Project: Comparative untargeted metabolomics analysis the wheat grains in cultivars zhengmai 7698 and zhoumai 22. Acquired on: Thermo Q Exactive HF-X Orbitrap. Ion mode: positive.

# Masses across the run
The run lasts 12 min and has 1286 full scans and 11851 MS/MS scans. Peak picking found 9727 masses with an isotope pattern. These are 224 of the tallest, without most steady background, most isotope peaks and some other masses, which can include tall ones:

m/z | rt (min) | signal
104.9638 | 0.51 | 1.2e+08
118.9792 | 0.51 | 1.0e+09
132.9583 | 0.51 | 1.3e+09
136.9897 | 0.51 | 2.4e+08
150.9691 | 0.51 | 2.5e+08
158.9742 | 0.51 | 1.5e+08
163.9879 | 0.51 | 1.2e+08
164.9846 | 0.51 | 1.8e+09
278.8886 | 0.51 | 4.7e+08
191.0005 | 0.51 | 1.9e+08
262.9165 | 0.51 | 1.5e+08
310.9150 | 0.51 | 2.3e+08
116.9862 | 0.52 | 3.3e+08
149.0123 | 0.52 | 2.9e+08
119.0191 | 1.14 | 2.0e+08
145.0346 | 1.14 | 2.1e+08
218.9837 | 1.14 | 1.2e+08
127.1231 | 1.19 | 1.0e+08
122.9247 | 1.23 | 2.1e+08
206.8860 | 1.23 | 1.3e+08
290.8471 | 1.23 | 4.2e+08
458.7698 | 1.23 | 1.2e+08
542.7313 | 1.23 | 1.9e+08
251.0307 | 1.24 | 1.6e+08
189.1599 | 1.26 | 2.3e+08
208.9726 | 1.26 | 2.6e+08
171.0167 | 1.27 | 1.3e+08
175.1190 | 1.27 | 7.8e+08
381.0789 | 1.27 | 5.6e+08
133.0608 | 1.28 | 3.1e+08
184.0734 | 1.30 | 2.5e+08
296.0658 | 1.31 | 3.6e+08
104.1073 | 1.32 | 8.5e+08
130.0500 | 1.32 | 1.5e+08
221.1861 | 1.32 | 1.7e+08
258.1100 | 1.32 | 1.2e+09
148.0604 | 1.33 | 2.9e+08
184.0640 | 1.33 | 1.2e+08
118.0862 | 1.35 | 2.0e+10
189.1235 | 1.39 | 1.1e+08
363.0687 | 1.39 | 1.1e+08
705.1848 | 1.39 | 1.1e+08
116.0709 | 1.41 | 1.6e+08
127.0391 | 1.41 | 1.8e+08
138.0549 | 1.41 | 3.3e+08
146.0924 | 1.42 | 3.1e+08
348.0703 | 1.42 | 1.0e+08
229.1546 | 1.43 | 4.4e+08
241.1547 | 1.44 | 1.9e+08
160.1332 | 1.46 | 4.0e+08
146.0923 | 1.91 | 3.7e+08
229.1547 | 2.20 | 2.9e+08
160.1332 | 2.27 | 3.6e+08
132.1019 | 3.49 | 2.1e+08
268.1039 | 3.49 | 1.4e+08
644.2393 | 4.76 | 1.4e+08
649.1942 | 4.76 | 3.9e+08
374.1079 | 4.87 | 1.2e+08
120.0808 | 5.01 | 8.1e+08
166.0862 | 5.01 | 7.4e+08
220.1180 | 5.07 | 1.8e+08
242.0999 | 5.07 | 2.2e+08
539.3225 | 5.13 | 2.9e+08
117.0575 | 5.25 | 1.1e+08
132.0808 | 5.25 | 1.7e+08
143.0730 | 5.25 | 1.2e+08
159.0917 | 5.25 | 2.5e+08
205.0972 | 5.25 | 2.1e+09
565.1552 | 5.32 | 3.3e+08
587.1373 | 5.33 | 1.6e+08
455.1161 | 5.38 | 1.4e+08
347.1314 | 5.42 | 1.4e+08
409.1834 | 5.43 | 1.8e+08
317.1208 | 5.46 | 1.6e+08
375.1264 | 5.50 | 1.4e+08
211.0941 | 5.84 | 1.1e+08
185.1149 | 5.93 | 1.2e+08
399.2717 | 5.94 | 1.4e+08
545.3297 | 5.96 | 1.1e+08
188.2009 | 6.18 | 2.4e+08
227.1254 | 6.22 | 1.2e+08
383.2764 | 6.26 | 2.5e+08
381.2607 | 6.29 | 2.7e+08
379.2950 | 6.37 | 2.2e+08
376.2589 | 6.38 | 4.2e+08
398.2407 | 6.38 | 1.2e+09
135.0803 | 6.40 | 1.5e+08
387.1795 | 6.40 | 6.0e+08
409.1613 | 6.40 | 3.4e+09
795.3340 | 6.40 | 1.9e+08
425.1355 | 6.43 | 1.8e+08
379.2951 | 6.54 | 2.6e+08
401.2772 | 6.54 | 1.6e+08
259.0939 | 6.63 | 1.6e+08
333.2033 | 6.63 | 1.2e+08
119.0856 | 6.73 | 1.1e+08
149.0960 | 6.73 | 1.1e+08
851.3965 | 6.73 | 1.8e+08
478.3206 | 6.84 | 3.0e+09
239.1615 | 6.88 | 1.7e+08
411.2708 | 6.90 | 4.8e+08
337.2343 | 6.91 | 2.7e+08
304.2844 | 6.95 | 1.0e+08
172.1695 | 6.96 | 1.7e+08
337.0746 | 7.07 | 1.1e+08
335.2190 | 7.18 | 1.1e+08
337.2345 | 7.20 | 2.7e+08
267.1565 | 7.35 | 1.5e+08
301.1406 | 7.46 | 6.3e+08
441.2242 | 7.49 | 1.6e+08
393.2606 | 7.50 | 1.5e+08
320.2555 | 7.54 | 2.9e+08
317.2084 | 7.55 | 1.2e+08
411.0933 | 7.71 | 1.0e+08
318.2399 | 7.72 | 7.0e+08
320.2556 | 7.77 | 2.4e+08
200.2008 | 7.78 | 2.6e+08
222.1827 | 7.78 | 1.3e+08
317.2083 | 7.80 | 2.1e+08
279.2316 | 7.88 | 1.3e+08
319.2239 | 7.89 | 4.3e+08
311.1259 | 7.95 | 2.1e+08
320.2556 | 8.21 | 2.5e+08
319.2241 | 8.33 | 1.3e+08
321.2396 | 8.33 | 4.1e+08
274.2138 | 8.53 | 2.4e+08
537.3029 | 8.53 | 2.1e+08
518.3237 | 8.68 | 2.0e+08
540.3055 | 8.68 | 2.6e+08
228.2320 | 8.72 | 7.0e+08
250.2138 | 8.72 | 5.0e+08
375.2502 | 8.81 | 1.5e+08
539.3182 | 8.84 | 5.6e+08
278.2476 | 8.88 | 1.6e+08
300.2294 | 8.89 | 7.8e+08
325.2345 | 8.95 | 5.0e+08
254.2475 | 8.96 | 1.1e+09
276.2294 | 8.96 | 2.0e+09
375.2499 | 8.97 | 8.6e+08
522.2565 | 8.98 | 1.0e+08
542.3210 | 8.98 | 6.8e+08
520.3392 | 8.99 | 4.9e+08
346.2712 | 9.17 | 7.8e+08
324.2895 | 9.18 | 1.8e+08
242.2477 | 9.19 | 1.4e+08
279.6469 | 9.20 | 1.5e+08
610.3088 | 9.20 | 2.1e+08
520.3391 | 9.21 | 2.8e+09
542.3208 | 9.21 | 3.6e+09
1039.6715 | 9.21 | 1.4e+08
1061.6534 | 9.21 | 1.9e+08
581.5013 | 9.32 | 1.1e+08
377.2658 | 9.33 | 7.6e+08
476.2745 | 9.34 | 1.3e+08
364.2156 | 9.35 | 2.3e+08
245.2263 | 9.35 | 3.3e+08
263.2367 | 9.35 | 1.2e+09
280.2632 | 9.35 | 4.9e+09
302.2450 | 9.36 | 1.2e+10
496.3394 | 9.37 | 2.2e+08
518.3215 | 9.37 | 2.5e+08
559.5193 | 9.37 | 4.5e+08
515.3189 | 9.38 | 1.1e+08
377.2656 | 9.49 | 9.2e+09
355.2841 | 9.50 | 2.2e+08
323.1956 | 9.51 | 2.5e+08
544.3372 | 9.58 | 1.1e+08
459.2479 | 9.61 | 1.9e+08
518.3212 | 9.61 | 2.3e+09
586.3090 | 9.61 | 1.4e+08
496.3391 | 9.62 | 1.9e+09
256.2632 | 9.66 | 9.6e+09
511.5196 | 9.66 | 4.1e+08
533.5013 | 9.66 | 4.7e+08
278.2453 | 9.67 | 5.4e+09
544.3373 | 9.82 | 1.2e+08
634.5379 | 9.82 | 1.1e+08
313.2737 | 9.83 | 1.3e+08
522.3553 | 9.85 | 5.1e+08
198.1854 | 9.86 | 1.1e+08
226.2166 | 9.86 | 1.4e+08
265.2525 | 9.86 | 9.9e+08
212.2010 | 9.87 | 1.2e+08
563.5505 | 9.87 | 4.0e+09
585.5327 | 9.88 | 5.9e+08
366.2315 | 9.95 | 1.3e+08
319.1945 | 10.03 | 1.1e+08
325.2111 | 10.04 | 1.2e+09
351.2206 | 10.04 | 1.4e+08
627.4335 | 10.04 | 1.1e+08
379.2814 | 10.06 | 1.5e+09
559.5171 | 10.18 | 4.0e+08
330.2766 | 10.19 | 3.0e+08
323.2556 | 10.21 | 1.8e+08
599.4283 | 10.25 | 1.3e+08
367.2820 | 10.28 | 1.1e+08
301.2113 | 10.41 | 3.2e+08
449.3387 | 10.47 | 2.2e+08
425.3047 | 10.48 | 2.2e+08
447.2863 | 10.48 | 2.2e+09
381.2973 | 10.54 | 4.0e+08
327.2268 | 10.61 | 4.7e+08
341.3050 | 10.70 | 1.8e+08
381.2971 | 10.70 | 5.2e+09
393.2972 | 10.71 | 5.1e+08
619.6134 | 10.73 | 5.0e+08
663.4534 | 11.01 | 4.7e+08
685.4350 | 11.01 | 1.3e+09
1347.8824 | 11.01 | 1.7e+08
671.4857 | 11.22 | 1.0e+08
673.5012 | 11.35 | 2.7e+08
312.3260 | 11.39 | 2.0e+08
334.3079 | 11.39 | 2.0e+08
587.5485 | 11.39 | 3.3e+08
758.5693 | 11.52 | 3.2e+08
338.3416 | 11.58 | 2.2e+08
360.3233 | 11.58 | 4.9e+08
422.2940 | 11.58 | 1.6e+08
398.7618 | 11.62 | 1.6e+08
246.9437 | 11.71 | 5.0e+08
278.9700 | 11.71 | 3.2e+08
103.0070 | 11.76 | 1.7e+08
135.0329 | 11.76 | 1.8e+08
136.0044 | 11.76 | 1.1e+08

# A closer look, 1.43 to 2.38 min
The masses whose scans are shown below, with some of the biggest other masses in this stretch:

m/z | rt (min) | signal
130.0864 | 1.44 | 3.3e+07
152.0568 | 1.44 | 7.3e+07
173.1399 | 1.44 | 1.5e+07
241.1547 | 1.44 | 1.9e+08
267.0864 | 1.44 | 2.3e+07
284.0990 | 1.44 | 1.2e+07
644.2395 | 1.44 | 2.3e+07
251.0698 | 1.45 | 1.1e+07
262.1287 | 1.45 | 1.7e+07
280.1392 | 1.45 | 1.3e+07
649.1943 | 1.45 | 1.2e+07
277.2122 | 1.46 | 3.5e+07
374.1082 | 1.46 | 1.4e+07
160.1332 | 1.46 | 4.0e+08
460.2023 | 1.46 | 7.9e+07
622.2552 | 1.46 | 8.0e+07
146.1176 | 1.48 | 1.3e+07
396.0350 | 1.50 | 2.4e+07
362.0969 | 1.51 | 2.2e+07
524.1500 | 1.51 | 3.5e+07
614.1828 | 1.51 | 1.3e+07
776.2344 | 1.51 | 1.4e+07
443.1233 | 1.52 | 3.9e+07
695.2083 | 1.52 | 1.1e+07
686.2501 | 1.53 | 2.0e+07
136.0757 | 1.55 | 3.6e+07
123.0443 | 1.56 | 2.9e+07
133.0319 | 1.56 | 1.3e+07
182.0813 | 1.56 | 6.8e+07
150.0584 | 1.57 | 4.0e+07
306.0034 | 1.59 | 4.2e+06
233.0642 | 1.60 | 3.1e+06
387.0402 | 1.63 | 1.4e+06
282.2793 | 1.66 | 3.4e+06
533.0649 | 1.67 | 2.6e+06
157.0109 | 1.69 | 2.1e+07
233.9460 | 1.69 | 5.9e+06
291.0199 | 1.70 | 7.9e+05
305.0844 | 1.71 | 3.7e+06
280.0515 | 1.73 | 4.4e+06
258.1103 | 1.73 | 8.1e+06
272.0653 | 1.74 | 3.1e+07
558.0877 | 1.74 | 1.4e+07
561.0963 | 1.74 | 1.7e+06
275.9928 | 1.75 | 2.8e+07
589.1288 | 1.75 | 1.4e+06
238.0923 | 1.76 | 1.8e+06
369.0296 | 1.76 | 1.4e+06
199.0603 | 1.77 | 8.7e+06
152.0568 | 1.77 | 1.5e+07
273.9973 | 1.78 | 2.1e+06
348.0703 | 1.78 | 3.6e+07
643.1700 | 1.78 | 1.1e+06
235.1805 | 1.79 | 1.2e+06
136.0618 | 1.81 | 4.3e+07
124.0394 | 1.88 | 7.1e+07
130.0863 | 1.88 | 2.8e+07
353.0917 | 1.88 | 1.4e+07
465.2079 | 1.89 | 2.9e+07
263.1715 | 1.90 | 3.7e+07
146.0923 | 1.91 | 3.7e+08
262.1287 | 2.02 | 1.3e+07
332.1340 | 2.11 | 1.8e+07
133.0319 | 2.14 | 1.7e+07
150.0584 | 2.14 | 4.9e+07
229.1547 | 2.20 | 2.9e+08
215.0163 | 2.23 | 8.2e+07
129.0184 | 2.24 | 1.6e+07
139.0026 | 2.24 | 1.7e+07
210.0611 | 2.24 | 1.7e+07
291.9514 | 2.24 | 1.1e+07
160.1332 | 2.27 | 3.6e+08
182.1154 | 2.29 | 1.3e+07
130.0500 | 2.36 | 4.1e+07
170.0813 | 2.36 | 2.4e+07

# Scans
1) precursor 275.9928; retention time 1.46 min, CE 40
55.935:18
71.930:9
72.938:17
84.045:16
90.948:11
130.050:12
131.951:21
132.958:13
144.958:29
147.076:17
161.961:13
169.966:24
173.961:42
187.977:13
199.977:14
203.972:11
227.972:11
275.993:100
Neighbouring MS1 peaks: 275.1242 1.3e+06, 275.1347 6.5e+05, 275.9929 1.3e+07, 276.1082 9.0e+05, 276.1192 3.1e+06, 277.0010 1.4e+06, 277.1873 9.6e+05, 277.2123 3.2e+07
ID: Reads as inorganic or metal-containing ion.

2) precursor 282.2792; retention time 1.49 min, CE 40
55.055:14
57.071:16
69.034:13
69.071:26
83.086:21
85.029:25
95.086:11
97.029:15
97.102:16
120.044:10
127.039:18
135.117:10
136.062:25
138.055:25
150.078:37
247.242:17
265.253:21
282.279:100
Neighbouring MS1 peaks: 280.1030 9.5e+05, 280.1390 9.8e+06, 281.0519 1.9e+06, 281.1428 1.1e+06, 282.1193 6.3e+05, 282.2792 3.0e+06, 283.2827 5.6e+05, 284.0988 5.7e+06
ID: Mass differences fit NH3 to 265.253, H2O + NH3 to 247.242. Low-mass fragments fit 97.102 C7H13+, 95.086 C7H11+, 83.086 C6H11+, 69.071 C5H9+, 69.034 C4H5O+, 57.071 C4H9+, 55.055 C4H7+.

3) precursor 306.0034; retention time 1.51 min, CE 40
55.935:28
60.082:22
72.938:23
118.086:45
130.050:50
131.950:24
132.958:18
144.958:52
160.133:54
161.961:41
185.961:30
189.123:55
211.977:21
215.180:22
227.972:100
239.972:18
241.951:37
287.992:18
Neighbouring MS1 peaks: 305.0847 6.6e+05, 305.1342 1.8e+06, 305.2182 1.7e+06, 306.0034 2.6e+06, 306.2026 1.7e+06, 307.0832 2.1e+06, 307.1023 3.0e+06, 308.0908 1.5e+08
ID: Reads as inorganic or metal-containing ion. The spectrum may be mixed.

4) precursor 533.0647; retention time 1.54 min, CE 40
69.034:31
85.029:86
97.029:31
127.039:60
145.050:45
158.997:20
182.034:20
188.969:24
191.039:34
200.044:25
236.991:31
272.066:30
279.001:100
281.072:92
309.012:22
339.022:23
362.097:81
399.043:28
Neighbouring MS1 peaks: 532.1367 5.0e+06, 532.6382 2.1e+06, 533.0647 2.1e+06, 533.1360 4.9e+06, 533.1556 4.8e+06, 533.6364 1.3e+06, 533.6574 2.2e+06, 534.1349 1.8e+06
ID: Low-mass fragments fit 127.039 C6H7O3+, 97.029 C5H5O2+, 85.029 C4H5O2+, 69.034 C4H5O+. The spectrum may be mixed.

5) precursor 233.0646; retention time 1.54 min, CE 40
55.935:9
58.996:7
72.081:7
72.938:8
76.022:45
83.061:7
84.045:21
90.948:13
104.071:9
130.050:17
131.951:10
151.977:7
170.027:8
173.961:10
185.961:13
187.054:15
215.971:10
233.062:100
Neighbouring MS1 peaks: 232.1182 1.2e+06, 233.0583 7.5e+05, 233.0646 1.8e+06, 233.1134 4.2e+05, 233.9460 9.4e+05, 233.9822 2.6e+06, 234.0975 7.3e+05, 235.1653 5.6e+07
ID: Low-mass fragments fit 130.050 C5H8NO3+, 84.045 C4H6NO+, 83.061 C4H7N2+. Often a marker: 84.045 (glutamate or glutamine fragment); isomers are possible.

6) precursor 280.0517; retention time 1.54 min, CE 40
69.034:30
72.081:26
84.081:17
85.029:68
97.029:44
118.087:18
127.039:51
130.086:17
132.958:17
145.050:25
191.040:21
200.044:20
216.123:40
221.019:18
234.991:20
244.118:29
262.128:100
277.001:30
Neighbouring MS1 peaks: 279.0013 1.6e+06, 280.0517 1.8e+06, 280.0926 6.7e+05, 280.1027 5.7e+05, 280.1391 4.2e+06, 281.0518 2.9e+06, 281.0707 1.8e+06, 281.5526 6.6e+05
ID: Low-mass fragments fit 72.081 C4H10N+, 69.034 C4H5O+. The spectrum may be mixed.

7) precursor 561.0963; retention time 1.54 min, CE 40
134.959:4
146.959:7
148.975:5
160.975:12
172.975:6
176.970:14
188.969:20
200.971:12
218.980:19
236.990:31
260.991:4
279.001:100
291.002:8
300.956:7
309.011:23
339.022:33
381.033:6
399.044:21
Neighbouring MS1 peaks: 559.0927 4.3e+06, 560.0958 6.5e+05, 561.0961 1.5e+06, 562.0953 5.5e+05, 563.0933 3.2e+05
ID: Mass differences fit C6H10O5 to 399.044, C12H20O10 to 236.990.

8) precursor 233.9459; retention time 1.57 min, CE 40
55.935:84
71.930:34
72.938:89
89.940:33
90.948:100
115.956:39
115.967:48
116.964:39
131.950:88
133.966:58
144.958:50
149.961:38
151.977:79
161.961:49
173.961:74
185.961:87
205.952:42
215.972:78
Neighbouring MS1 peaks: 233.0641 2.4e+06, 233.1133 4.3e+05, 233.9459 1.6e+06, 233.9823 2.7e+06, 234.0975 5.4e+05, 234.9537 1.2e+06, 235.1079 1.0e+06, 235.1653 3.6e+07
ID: Reads as inorganic or metal-containing ion. The spectrum may be mixed.

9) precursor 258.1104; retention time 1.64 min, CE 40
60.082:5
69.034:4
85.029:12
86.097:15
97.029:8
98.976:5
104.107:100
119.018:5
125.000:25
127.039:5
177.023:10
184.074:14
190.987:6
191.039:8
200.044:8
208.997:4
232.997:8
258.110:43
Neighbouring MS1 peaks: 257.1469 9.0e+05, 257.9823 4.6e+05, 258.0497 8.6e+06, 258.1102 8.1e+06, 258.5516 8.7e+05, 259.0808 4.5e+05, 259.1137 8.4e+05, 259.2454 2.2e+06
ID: Ion formula C8H21NO6P+; adduct and structure open. Class: Glycerophospholipids.
Peak assignments: m/z 60.082 C3H10N+ | m/z 69.034 C4H5O+ | m/z 85.029 C4H5O2+ | m/z 86.097 C5H12N+ | m/z 97.029 C5H5O2+ | m/z 104.107 C5H14NO+ | m/z 125.000 C2H6O4P+ | m/z 127.039 C6H7O3+ | m/z 184.074 C5H15NO4P+ | m/z 258.110 precursor

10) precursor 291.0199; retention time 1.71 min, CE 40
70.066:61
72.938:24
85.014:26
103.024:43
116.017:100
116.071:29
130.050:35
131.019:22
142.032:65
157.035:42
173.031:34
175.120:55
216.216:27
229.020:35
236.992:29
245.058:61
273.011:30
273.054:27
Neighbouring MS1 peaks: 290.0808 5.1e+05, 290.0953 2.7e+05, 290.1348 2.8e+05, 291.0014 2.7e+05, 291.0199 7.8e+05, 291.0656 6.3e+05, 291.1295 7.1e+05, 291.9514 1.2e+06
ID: Ranked ion formulas (unconfirmed): C10H12ClN2O4S+, score 0.33. Mass differences fit H2O to 273.011. Low-mass fragments fit 70.066 C4H8N+. Often a marker: 70.066 (proline immonium); isomers are possible. The spectrum may be mixed.

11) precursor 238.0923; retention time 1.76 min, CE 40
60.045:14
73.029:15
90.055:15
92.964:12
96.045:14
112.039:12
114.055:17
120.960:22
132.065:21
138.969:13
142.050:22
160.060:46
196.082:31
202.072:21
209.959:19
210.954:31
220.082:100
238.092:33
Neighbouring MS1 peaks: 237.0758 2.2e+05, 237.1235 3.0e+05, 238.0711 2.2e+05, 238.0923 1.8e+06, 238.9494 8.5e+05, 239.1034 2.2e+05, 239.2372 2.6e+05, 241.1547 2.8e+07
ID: Ion C8H16NO7+, likely [M+H]+ of C8H15NO7; structure open.
Peak assignments: m/z 60.045 C2H6NO+ | m/z 73.029 C3H5O2+ | m/z 90.055 C3H8NO2+ | m/z 96.045 C5H6NO+ | m/z 112.039 C5H6NO2+ | m/z 114.055 C5H8NO2+ | m/z 132.065 C5H10NO3+ | m/z 142.050 C6H8NO3+ | m/z 160.060 C6H10NO4+ | m/z 196.082 C6H14NO6+ | m/z 202.072 C8H12NO5+ | m/z 220.082 C8H14NO6+ | m/z 238.092 precursor
Possible structures for C8H15NO7 [M+H]+ (probability): 27% N-acetyl-glucosaminic acid, CC(=O)NC(C(=O)O)C(O)C(O)C(O)CO | 9% acetyl (2R,3R,4S)-2-amino-3,4,5,6-tetrahydroxyhexanoate, CC(=O)OC(=O)C(N)C(O)C(O)C(O)CO | 6% CC(=O)OOC(C(N)C=O)C(O)C(O)CO | 4% CC(=O)ONC(CO)C(=O)C(O)C(O)CO | 54% other

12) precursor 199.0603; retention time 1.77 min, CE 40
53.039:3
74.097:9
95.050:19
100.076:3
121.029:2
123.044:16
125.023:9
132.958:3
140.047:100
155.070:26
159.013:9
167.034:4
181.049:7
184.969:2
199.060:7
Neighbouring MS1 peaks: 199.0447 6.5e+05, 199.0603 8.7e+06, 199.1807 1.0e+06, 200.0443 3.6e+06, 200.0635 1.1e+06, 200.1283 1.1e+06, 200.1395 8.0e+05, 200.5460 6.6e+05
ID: [M+H]+ of Syringic acid (C9H10O5); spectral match. COc1cc(C(=O)O)cc(OC)c1O.
Peak assignments: m/z 53.039 C4H5+ | m/z 95.050 C6H7O+ | m/z 121.029 C7H5O2+ | m/z 123.044 C7H7O2+ | m/z 125.023 C6H5O3+ | m/z 140.047 C7H8O3+• | m/z 155.070 C8H11O3+ | m/z 167.034 C8H7O4+ | m/z 181.049 C9H9O4+ | m/z 199.060 precursor

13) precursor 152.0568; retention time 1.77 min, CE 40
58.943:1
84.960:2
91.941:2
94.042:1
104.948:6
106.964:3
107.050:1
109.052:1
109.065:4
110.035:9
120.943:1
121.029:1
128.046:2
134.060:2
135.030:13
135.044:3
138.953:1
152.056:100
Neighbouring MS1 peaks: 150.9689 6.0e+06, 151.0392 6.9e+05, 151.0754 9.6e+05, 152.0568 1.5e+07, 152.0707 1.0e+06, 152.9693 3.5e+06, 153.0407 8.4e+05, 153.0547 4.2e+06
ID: Ion formula C5H6N5O+; adduct and structure open.

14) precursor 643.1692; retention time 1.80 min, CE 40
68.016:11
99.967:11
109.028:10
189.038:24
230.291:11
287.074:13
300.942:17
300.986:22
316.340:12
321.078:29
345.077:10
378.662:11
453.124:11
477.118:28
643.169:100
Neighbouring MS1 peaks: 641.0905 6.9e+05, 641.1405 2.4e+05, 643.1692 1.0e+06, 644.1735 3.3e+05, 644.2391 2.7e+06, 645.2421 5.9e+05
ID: Tentative composition C22H36NaO20+.

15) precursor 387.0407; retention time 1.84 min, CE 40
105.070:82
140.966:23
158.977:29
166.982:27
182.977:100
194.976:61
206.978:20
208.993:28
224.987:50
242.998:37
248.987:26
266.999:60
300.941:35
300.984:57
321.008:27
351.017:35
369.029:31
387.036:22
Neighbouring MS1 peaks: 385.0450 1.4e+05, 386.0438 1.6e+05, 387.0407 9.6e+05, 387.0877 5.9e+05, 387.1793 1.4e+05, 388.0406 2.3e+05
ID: Mass differences fit C6H12O6 to 206.978. Low-mass fragments fit 105.070 C8H9+.

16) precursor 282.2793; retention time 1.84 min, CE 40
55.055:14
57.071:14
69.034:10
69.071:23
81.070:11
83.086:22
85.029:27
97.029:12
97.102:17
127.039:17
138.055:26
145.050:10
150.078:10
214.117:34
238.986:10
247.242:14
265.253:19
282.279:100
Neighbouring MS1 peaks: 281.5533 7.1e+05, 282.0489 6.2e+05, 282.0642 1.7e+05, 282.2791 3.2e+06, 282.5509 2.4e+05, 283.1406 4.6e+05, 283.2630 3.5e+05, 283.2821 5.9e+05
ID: Mass differences fit NH3 to 265.253, H2O + NH3 to 247.242. Low-mass fragments fit 97.102 C7H13+, 83.086 C6H11+, 81.070 C6H9+, 69.071 C5H9+, 69.034 C4H5O+, 57.071 C4H9+.

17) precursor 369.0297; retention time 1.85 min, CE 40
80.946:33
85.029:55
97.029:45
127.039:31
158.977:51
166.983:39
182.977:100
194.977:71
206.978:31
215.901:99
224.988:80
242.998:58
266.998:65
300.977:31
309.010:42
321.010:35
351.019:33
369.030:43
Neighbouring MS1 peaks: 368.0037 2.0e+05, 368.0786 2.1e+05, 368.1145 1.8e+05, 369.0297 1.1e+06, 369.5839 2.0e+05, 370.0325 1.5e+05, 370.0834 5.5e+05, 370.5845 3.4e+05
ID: Mass differences fit C2H4O2 to 309.010, C6H10O5 to 206.978. Low-mass fragments fit 127.039 C6H7O3+, 97.029 C5H5O2+, 85.029 C4H5O2+.

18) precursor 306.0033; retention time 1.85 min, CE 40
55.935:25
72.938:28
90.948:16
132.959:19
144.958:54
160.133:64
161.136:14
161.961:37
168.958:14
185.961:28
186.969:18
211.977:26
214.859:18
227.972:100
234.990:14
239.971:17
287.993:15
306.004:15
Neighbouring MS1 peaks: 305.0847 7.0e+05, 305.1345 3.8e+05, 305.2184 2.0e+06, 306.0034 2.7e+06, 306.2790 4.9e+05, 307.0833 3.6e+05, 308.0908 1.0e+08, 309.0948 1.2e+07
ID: Reads as inorganic or metal-containing ion.

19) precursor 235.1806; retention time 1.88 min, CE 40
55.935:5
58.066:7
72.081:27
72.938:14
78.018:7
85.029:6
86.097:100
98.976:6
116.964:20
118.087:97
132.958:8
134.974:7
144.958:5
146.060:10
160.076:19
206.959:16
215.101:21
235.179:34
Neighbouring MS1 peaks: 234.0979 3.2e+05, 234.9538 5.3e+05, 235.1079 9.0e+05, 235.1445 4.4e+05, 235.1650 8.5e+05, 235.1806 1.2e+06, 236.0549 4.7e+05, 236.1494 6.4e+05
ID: Tentative composition C14H23N2O+. A better scan would help confirm this. The spectrum may be mixed.

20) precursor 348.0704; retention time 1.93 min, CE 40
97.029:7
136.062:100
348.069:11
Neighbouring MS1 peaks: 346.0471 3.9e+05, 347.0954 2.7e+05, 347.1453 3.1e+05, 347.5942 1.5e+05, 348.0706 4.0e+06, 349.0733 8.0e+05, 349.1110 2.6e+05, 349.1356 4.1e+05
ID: [M+H]+ of C10H14N5O7P, probably adenosine 5'-monophosphate, Nc1ncnc2c1ncn2C1OC(COP(=O)(O)O)C(O)C1O.
Peak assignments: m/z 97.029 C5H5O2+ | m/z 348.069 precursor
Possible structures for C10H14N5O7P [M+H]+ (probability): 79% adenosine 5'-monophosphate, Nc1ncnc2c1ncn2C1OC(COP(=O)(O)O)C(O)C1O | 5% 2'-Adenylic acid, Nc1ncnc2c1ncn2C1OC(CO)C(O)C1OP(=O)(O)O | 4% 3'-AMP, Nc1ncnc2c1ncn2C1OC(CO)C(OP(=O)(O)O)C1O | 3% 7-(5-O-phosphono-ribofuranosyl)-7H-purin-2-amine, N=c1nc2ncn(C3OC(COP(=O)(O)O)C(O)C3O)c2c[nH]1 | 9% other

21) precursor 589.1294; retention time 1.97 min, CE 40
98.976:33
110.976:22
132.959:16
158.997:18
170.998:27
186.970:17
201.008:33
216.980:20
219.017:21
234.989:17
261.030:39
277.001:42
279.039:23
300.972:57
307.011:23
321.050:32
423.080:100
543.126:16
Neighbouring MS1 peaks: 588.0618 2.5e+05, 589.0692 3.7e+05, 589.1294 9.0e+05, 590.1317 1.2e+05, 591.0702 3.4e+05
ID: Ranked ion formulas (unconfirmed): C18H31N4O14P2+, score 0.51. If right, neutral C18H30N4O14P2, [M+H]+. If C18H31N4O14P2+: fragment formulas: 543.126 C17H29N4O12P2+, 277.001 C11H6N2O5P+, 234.989 C2H9N2O7P2+, 219.017 C6H8N2O5P+, 201.008 C4H11O5P2+, 170.998 C3H9O4P2+, 158.997 C2H9O4P2+. Mass differences fit CH2O2 to 543.126.

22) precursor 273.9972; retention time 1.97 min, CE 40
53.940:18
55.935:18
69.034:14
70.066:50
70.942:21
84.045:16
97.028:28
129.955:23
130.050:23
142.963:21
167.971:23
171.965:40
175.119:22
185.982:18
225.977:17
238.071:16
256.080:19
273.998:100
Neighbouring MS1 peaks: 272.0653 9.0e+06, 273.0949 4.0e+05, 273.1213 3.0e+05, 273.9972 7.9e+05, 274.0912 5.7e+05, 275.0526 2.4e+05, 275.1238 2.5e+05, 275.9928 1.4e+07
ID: Reads as inorganic or metal-containing ion. A better scan would help confirm this. The spectrum may be mixed.

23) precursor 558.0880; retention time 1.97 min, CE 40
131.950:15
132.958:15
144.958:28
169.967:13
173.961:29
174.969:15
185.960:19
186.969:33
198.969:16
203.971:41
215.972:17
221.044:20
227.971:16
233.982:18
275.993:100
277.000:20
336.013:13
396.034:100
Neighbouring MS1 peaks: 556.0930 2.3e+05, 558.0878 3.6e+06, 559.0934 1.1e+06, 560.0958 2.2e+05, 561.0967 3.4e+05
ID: Reads as inorganic or metal-containing ion.

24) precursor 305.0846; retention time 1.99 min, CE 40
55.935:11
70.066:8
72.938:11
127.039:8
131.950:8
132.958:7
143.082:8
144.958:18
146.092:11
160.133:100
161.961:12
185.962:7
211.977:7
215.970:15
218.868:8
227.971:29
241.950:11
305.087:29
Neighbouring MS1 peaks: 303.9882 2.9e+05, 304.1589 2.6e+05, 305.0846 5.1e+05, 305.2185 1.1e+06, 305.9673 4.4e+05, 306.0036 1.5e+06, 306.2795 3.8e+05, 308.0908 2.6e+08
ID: Low-mass fragments fit 146.092 C5H12N3O2+, 143.082 C6H11N2O2+, 70.066 C4H8N+. The spectrum may be mixed.

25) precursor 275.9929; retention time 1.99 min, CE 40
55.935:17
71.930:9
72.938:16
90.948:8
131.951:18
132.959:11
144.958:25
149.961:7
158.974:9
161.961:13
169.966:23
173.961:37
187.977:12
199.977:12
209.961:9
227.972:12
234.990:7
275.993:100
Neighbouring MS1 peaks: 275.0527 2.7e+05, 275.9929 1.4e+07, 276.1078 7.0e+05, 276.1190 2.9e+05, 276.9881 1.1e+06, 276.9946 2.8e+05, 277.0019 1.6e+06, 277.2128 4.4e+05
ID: Reads as inorganic or metal-containing ion.

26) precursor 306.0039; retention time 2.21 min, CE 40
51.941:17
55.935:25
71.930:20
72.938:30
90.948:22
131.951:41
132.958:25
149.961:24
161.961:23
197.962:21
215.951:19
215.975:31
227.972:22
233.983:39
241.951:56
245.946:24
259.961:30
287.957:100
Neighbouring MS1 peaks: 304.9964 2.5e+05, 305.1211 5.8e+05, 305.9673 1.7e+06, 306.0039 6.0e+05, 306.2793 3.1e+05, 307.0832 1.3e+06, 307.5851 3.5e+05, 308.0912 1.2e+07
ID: Reads as inorganic or metal-containing ion. The spectrum may be mixed.

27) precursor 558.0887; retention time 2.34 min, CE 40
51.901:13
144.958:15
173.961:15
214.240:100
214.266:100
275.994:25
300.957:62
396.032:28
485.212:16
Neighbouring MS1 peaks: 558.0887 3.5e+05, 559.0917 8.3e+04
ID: Reads as inorganic or metal-containing ion. A better scan would help confirm this.

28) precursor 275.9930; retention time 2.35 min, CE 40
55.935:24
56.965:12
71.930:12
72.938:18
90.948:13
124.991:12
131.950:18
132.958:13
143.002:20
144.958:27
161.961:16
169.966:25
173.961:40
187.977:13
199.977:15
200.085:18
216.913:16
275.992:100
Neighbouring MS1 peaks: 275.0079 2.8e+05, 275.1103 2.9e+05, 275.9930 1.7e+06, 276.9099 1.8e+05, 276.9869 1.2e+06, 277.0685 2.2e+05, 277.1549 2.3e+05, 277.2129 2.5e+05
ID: Reads as inorganic or metal-containing ion.

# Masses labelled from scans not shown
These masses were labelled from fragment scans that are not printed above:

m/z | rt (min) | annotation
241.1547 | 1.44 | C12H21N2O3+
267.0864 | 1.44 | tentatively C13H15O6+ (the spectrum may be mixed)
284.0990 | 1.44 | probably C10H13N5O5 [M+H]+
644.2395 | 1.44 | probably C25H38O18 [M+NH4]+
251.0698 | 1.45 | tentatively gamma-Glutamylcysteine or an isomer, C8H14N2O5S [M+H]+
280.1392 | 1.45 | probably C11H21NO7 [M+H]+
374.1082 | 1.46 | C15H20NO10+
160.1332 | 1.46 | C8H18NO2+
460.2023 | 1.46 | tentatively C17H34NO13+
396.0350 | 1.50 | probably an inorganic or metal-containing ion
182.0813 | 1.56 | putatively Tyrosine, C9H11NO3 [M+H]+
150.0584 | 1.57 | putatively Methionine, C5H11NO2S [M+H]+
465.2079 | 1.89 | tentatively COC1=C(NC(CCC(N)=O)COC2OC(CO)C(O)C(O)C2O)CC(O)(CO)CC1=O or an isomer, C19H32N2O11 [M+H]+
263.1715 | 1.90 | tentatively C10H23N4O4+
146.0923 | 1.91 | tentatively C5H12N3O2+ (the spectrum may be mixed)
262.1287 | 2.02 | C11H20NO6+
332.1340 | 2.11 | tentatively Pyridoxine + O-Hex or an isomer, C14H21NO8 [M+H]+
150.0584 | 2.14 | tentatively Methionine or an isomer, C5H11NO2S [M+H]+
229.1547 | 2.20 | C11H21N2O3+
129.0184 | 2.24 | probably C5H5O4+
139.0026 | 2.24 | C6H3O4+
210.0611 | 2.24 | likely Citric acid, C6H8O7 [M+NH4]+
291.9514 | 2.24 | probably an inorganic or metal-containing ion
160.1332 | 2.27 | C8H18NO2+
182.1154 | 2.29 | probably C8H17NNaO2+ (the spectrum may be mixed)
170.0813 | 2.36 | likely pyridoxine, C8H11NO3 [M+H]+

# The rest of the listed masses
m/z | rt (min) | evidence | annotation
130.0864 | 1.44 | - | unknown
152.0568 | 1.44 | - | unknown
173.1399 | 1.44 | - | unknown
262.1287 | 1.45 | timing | probably [M+H-H2O]+ of the molecule that gives 280.1392 (C11H21NO7)
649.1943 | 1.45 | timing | probably [M+Na]+ of the molecule that gives 644.2395 (C25H38O18)
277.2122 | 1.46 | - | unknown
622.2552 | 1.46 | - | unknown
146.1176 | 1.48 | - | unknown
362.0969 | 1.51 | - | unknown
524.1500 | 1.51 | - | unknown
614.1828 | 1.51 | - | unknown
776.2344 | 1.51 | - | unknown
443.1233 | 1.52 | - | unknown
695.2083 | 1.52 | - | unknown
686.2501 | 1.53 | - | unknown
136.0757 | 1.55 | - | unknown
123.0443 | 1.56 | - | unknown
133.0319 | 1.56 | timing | probably [M+H-NH3]+ of the molecule that gives 150.0584 (putatively Methionine)
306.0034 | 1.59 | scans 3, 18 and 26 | probably an inorganic or metal-containing ion
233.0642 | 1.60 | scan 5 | unknown
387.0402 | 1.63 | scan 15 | unknown
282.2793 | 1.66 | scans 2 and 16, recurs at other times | unknown (perhaps background, or a peak's tail)
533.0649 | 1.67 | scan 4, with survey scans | probably an isotope peak of 531.0643
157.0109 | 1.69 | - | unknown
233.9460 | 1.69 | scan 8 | probably an inorganic or metal-containing ion
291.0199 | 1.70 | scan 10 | unknown
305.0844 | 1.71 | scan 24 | unknown
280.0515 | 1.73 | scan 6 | unknown
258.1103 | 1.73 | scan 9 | C8H21NO6P+
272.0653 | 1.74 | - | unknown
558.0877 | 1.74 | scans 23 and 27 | probably an inorganic or metal-containing ion
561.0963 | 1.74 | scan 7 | unknown
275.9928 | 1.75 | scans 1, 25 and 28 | probably an inorganic or metal-containing ion
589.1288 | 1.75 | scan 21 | unknown
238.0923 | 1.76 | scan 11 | probably C8H15NO7 [M+H]+
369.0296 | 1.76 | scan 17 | unknown
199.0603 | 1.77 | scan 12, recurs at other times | putatively Syringic acid, C9H10O5 [M+H]+ (perhaps background, or a peak's tail)
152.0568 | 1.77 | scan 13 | probably C5H6N5O+
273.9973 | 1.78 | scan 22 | probably an inorganic or metal-containing ion
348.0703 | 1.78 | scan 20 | likely adenosine 5'-monophosphate, C10H14N5O7P [M+H]+
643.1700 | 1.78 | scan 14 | tentatively C22H36NaO20+
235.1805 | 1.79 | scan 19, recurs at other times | tentatively C14H23N2O+ (the spectrum may be mixed) (perhaps background, or a peak's tail)
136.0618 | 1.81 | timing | probably an in-source fragment of the molecule that gives 348.0703 (likely adenosine 5'-monophosphate)
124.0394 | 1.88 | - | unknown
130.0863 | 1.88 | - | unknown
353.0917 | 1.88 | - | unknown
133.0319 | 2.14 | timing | probably [M+H-NH3]+ of the molecule that gives 150.0584 (tentatively Methionine or an isomer)
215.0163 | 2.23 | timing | probably [M+Na]+ of the molecule that gives 210.0611 (likely Citric acid)
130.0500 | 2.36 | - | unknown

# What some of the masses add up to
- At 1.44 min, 2 masses probably come from one molecule, C25H38O18: 644.2395 [M+NH4]+ and 649.1943 [M+Na]+.
- At 1.45 min, 2 masses probably come from one molecule, C11H21NO7: 280.1392 [M+H]+ and 262.1287 [M+H-H2O]+.
- At 1.57 min, 2 masses probably come from one molecule, putatively Methionine (C5H11NO2S): 150.0584 [M+H]+ and 133.0319 [M+H-NH3]+.
- At 1.78 min, 2 masses probably come from one molecule, likely adenosine 5'-monophosphate (C10H14N5O7P): 348.0703 [M+H]+ and 136.0618 fragment.
- At 2.14 min, 2 masses probably come from one molecule, tentatively Methionine or an isomer (C5H11NO2S): 150.0584 [M+H]+ and 133.0319 [M+H-NH3]+.
- At 2.24 min, 2 masses probably come from one molecule, likely Citric acid (C6H8O7): 210.0611 [M+NH4]+ and 215.0163 [M+Na]+.